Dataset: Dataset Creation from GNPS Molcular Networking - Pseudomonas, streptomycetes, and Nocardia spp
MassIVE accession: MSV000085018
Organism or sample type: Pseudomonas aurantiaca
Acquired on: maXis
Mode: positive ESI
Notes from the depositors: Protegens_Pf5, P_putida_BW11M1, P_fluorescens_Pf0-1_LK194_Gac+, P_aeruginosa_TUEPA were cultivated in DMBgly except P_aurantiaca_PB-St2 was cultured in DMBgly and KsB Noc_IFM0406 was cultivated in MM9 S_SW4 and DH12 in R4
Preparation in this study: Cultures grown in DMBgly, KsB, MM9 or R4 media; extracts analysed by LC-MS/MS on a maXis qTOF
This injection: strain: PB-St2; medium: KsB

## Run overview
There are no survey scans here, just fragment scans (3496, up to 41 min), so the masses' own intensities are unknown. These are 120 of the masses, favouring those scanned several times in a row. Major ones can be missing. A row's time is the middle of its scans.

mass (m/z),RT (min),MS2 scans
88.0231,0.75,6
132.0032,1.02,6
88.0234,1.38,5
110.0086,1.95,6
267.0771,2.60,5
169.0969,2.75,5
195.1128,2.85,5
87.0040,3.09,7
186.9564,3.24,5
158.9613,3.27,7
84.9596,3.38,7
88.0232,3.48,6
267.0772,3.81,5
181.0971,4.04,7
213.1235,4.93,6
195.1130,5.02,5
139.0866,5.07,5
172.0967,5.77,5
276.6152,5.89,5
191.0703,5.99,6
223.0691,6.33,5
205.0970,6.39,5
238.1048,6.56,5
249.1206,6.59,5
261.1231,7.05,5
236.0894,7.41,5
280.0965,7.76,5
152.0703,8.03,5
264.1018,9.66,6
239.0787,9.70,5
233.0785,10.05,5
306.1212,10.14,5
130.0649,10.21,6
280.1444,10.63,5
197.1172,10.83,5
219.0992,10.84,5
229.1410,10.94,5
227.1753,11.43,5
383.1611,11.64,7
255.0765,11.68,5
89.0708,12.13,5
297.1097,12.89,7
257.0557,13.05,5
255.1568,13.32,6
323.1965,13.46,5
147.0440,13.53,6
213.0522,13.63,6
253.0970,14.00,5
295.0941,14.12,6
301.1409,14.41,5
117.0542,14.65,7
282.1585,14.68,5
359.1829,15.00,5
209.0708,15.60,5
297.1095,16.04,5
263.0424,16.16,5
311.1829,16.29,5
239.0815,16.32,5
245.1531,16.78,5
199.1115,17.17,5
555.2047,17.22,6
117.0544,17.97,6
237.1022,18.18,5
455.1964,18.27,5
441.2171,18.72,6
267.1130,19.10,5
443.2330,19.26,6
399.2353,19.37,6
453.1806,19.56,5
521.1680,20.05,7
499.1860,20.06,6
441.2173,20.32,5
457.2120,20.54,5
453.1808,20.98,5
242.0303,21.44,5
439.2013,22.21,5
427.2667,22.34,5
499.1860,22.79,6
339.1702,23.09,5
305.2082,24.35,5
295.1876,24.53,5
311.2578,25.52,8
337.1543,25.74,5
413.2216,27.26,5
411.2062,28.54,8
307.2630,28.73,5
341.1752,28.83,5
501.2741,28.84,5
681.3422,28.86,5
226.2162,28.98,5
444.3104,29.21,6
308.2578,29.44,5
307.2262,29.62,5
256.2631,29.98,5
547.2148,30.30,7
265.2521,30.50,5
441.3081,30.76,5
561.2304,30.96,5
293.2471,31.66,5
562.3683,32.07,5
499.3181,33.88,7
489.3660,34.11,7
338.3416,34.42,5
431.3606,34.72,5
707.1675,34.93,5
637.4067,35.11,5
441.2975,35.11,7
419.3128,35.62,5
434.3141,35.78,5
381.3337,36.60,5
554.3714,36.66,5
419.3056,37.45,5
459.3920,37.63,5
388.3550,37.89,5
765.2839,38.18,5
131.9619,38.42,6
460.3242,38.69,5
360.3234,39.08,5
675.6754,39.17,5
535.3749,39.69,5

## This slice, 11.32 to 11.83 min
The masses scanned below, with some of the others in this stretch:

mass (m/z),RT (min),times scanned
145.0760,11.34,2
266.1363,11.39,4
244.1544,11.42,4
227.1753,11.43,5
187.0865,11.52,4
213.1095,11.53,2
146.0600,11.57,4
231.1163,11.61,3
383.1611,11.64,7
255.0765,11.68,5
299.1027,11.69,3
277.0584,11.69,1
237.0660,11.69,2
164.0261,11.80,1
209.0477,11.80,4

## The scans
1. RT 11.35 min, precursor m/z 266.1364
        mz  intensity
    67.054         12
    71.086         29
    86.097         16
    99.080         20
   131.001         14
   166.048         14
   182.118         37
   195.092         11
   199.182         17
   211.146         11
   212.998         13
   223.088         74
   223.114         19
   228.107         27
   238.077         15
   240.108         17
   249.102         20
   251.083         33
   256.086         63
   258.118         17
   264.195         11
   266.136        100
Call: Composition C12H21NNaO4+; not identified further. Another ion of the same compound would help confirm this. Much of the strong signal is not assigned to this ion.

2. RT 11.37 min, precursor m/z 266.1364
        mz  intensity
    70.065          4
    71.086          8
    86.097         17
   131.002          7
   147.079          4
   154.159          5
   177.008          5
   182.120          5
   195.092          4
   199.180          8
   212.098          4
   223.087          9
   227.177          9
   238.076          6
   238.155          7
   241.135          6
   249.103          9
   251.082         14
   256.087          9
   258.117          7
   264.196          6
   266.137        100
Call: Composition C12H21NNaO4+; not identified further. Another ion of the same compound would help confirm this.

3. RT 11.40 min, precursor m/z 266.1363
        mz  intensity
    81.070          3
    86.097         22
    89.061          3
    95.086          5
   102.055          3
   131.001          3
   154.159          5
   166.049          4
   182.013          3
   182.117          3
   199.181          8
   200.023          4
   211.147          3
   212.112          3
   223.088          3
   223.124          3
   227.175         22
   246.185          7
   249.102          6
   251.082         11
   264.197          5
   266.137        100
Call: Composition C12H21NNaO4+; not identified further. Another ion of the same compound would help confirm this.

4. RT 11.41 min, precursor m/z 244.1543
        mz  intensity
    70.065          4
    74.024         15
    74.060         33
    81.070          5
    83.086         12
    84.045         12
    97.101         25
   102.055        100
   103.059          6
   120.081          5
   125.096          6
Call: Composition C12H22NO4+; not identified further. Class: Carboxylic acids and derivatives.
Peak formulas, by exact mass: 70.065 = C4H8N+; 74.024 = C2H4NO2+; 74.060 = C3H8NO+; 81.070 = C6H9+; 83.086 = C6H11+; 84.045 = C4H6NO+; 97.101 = C7H13+; 102.055 = C4H8NO2+; 120.081 = C8H10N+; 125.096 = C8H13O+

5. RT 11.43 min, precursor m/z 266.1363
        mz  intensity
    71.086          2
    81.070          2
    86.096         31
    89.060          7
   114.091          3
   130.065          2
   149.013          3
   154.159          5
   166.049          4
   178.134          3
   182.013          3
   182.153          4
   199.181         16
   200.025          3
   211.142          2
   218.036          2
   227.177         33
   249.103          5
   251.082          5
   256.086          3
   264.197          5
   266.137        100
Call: Composition C12H21NNaO4+; not identified further. Another ion of the same compound would help confirm this.

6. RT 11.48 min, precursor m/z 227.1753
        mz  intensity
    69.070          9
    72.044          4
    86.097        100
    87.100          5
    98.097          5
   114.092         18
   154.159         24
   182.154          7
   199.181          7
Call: Composition C12H23N2O2+; not identified further. Class: Carboxylic acids and derivatives.
Peak formulas, by exact mass: 69.070 = C5H9+; 72.044 = C3H6NO+; 86.097 = C5H12N+; 98.097 = C6H12N+; 114.092 = C6H12NO+; 154.159 = C10H20N+; 182.154 = C11H20NO+; 199.181 = C11H23N2O+

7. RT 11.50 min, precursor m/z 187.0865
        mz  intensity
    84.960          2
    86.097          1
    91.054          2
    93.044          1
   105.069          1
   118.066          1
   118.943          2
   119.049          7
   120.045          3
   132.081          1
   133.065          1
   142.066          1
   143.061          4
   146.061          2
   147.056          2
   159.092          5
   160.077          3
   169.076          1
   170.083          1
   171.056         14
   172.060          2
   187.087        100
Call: Ion C11H11N2O+, likely [M+H]+ of C11H10N2O; structure open.
Peak formulas, by exact mass: 91.054 = C7H7+; 93.044 = C5H5N2+; 105.069 = C8H9+; 119.049 = C8H7O+; 120.045 = C7H6NO+; 132.081 = C9H10N+; 133.065 = C9H9O+; 142.066 = C10H8N+; 143.061 = C9H7N2+; 146.061 = C9H8NO+; 147.056 = C8H7N2O+; 159.092 = C10H11N2+; 160.077 = C10H10NO+; 169.076 = C11H9N2+; 171.056 = C10H7N2O+; 187.087 = C11H11N2O+ (precursor)

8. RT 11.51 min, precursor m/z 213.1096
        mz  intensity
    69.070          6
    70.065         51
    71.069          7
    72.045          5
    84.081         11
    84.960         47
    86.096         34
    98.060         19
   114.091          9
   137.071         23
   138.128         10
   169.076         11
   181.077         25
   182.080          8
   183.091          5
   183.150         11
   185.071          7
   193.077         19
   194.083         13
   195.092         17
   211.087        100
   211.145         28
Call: Low-mass fragments fit 137.071 C7H9N2O+, 84.081 C5H10N+, 70.065 C4H8N+, 69.070 C5H9+. Commonly read as 70.065 (proline immonium), though other structures fit.

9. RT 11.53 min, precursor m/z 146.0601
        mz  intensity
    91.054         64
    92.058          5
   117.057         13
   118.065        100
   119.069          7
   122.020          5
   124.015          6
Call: Composition C9H8NO+; not identified further. This scan alone may not settle the call.
Peak formulas, by exact mass: 91.054 = C7H7+; 117.057 = C8H7N+•; 118.065 = C8H8N+

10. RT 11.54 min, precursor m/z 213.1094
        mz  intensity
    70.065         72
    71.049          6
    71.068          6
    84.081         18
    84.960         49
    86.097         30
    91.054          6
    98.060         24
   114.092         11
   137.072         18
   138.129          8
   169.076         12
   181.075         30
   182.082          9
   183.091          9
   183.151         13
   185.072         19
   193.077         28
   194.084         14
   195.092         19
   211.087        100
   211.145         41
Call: Low-mass fragments fit 84.081 C5H10N+, 71.049 C4H7O+, 70.065 C4H8N+. Commonly read as 84.081 (lysine or pipecolate immonium), 70.065 (proline immonium), though other structures fit.

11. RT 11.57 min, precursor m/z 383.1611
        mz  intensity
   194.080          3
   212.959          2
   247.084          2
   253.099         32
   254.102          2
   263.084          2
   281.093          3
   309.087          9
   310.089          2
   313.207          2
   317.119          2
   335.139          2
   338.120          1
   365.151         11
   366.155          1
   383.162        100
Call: Ion C16H28N2NaO5S+, likely [M+Na]+ of C16H28N2O5S; structure open. This scan alone may not settle the call.
Peak formulas, by exact mass: 194.080 = C8H13NNaO3+; 212.959 = C4H2N2NaO5S+; 253.099 = C10H18N2NaO2S+; 263.084 = C11H16N2NaO2S+; 281.093 = C11H18N2NaO3S+; 365.151 = C16H26N2NaO4S+; 383.162 = C16H28N2NaO5S+ (precursor)
Candidates for C16H28N2O5S [M+Na]+, with the chance of each: 0.15 CC(C)=CC(=O)SCCNC(=O)CCNC(=O)C(O)C(C)(C)CO; 0.85 other

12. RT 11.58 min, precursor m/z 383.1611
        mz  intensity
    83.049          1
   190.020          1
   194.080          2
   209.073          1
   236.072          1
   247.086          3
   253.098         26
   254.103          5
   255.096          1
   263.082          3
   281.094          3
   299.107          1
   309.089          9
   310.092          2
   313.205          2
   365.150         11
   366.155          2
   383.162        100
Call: Ion C16H28N2NaO5S+, likely [M+Na]+ of C16H28N2O5S; structure open. This scan alone may not settle the call.
Peak formulas, by exact mass: 83.049 = C5H7O+; 194.080 = C8H13NNaO3+; 209.073 = C8H14N2NaOS+; 236.072 = C10H15NNaO2S+; 253.098 = C10H18N2NaO2S+; 263.082 = C11H16N2NaO2S+; 281.094 = C11H18N2NaO3S+; 299.107 = C13H19N2O4S+; 309.089 = C12H18N2NaO4S+; 365.150 = C16H26N2NaO4S+; 383.162 = C16H28N2NaO5S+ (precursor)
Candidates for C16H28N2O5S [M+Na]+, with the chance of each: 0.15 CC(C)=CC(=O)SCCNC(=O)CCNC(=O)C(O)C(C)(C)CO; 0.85 other

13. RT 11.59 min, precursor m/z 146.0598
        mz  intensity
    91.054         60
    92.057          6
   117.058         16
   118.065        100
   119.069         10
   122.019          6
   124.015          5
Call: Composition C9H8NO+; not identified further.
Peak formulas, by exact mass: 91.054 = C7H7+; 117.058 = C8H7N+•; 118.065 = C8H8N+

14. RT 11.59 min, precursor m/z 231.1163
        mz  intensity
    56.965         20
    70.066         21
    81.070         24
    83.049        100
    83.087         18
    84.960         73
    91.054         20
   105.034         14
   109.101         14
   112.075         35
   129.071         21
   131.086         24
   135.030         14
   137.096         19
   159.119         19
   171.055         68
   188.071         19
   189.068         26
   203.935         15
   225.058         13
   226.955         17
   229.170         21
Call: Low-mass fragments fit 131.086 C10H11+, 109.101 C8H13+, 91.054 C7H7+, 83.049 C5H7O+, 81.070 C6H9+, 70.066 C4H8N+. Commonly read as 91.054 (benzyl or tropylium), 70.066 (proline immonium), though other structures fit.

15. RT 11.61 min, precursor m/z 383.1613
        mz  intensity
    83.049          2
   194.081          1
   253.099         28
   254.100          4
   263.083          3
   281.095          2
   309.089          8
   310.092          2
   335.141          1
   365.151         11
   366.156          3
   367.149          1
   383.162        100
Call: Ion C16H28N2NaO5S+, likely [M+Na]+ of C16H28N2O5S; structure open. This scan alone may not settle the call.
Peak formulas, by exact mass: 83.049 = C5H7O+; 194.081 = C10H12NO3+; 253.099 = C10H18N2NaO2S+; 263.083 = C11H16N2NaO2S+; 281.095 = C11H18N2NaO3S+; 309.089 = C12H18N2NaO4S+; 335.141 = C15H24N2NaO3S+; 365.151 = C16H26N2NaO4S+; 383.162 = C16H28N2NaO5S+ (precursor)
Candidates for C16H28N2O5S [M+Na]+, with the chance of each: 0.17 CC(C)=CC(=O)SCCNC(=O)CCNC(=O)C(O)C(C)(C)CO; 0.83 other

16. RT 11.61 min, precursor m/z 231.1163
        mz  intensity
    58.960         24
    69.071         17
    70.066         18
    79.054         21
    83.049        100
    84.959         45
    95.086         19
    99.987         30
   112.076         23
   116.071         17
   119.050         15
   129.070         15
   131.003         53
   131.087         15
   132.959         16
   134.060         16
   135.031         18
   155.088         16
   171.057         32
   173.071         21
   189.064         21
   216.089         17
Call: Low-mass fragments fit 129.070 C10H9+, 116.071 C5H10NO2+, 112.076 C6H10NO+, 95.086 C7H11+, 83.049 C5H7O+, 79.054 C6H7+, 70.066 C4H8N+. Commonly read as 70.066 (proline immonium), though other structures fit.

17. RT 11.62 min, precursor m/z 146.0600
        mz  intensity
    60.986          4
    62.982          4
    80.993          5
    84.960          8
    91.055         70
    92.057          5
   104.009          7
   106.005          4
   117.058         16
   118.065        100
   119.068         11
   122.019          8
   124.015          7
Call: Composition C9H8NO+; not identified further. This scan alone may not settle the call.
Peak formulas, by exact mass: 91.055 = C7H7+; 117.058 = C8H7N+•; 118.065 = C8H8N+

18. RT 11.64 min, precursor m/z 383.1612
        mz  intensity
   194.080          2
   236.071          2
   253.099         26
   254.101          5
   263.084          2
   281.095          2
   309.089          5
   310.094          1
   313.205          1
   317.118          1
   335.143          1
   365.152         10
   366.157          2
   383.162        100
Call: Ion C16H28N2NaO5S+, likely [M+Na]+ of C16H28N2O5S; structure open. This scan alone may not settle the call.
Peak formulas, by exact mass: 194.080 = C8H13NNaO3+; 236.071 = C10H15NNaO2S+; 253.099 = C10H18N2NaO2S+; 281.095 = C11H18N2NaO3S+; 309.089 = C12H18N2NaO4S+; 317.118 = C13H21N2O5S+; 365.152 = C16H26N2NaO4S+; 383.162 = C16H28N2NaO5S+ (precursor)
Candidates for C16H28N2O5S [M+Na]+, with the chance of each: 0.17 CC(C)=CC(=O)SCCNC(=O)CCNC(=O)C(O)C(C)(C)CO; 0.83 other

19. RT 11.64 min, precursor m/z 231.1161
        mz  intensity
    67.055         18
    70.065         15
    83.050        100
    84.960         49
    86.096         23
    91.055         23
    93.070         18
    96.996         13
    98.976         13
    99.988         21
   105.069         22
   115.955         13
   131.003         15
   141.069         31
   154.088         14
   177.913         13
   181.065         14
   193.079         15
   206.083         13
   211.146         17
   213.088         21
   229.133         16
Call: Best ion formula, uncertain: C10H19N2O2S+. This spectrum alone may not be enough to confirm it.

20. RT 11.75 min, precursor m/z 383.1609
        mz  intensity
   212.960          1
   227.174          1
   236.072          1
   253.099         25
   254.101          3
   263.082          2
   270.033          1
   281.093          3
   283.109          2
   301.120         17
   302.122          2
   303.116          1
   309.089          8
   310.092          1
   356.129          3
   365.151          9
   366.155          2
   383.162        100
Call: Ion C16H28N2NaO5S+, likely [M+Na]+ of C16H28N2O5S; structure open. Class: Fatty Acyls.
Peak formulas, by exact mass: 227.174 = C10H24N2NaO2+; 236.072 = C10H15NNaO2S+; 253.099 = C10H18N2NaO2S+; 263.082 = C11H16N2NaO2S+; 281.093 = C11H18N2NaO3S+; 283.109 = C11H20N2NaO3S+; 301.120 = C11H22N2NaO4S+; 309.089 = C12H18N2NaO4S+; 365.151 = C16H26N2NaO4S+; 383.162 = C16H28N2NaO5S+ (precursor)
Candidates for C16H28N2O5S [M+Na]+, with the chance of each: 0.21 CC(C)=CC(=O)SCCNC(=O)CCNC(=O)C(O)C(C)(C)CO; 0.79 other

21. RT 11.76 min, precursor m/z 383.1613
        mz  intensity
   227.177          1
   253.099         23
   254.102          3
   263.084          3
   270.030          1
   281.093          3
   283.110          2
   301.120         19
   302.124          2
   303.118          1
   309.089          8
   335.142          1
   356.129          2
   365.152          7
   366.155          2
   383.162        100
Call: Ion C16H28N2NaO5S+, likely [M+Na]+ of C16H28N2O5S; structure open. Class: Fatty Acyls.
Peak formulas, by exact mass: 253.099 = C10H18N2NaO2S+; 263.084 = C11H16N2NaO2S+; 281.093 = C11H18N2NaO3S+; 283.110 = C11H20N2NaO3S+; 301.120 = C11H22N2NaO4S+; 309.089 = C12H18N2NaO4S+; 335.142 = C15H24N2NaO3S+; 365.152 = C16H26N2NaO4S+; 383.162 = C16H28N2NaO5S+ (precursor)
Candidates for C16H28N2O5S [M+Na]+, with the chance of each: 0.21 CC(C)=CC(=O)SCCNC(=O)CCNC(=O)C(O)C(C)(C)CO; 0.79 other

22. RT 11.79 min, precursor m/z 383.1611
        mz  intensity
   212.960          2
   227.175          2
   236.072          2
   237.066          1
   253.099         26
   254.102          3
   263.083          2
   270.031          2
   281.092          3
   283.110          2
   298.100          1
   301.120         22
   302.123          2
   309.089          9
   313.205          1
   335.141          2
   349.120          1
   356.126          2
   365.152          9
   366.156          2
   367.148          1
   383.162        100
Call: Ion C16H28N2NaO5S+, likely [M+Na]+ of C16H28N2O5S; structure open. Class: Fatty Acyls.
Peak formulas, by exact mass: 227.175 = C12H23N2O2+; 236.072 = C10H15NNaO2S+; 253.099 = C10H18N2NaO2S+; 263.083 = C11H16N2NaO2S+; 283.110 = C11H20N2NaO3S+; 301.120 = C11H22N2NaO4S+; 309.089 = C12H18N2NaO4S+; 335.141 = C15H24N2NaO3S+; 365.152 = C16H26N2NaO4S+; 383.162 = C16H28N2NaO5S+ (precursor)
Candidates for C16H28N2O5S [M+Na]+, with the chance of each: 0.21 CC(C)=CC(=O)SCCNC(=O)CCNC(=O)C(O)C(C)(C)CO; 0.79 other

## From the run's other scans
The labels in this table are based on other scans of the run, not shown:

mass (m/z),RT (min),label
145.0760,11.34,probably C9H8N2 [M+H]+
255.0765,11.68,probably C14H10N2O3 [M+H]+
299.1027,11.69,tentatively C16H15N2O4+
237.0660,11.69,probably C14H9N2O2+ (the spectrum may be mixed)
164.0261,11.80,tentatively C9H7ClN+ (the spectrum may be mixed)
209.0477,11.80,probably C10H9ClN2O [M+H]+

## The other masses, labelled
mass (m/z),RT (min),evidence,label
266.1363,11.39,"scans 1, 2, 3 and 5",probably C12H21NNaO4+ (the spectrum may be mixed)
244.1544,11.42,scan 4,C12H22NO4+
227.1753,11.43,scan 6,C12H23N2O2+
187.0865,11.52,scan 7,probably C11H10N2O [M+H]+
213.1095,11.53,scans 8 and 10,no label
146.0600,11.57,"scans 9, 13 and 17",probably C9H8NO+
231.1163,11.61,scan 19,tentatively C10H19N2O2S+
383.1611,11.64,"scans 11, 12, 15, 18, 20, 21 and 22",probably C16H28N2O5S [M+Na]+
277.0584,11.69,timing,probably [M+Na]+ of the molecule that gives 255.0765 (C14H10N2O3)

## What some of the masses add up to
- At 11.68 min, 2 masses probably come from one molecule, C14H10N2O3: 255.0765 [M+H]+ and 277.0584 [M+Na]+.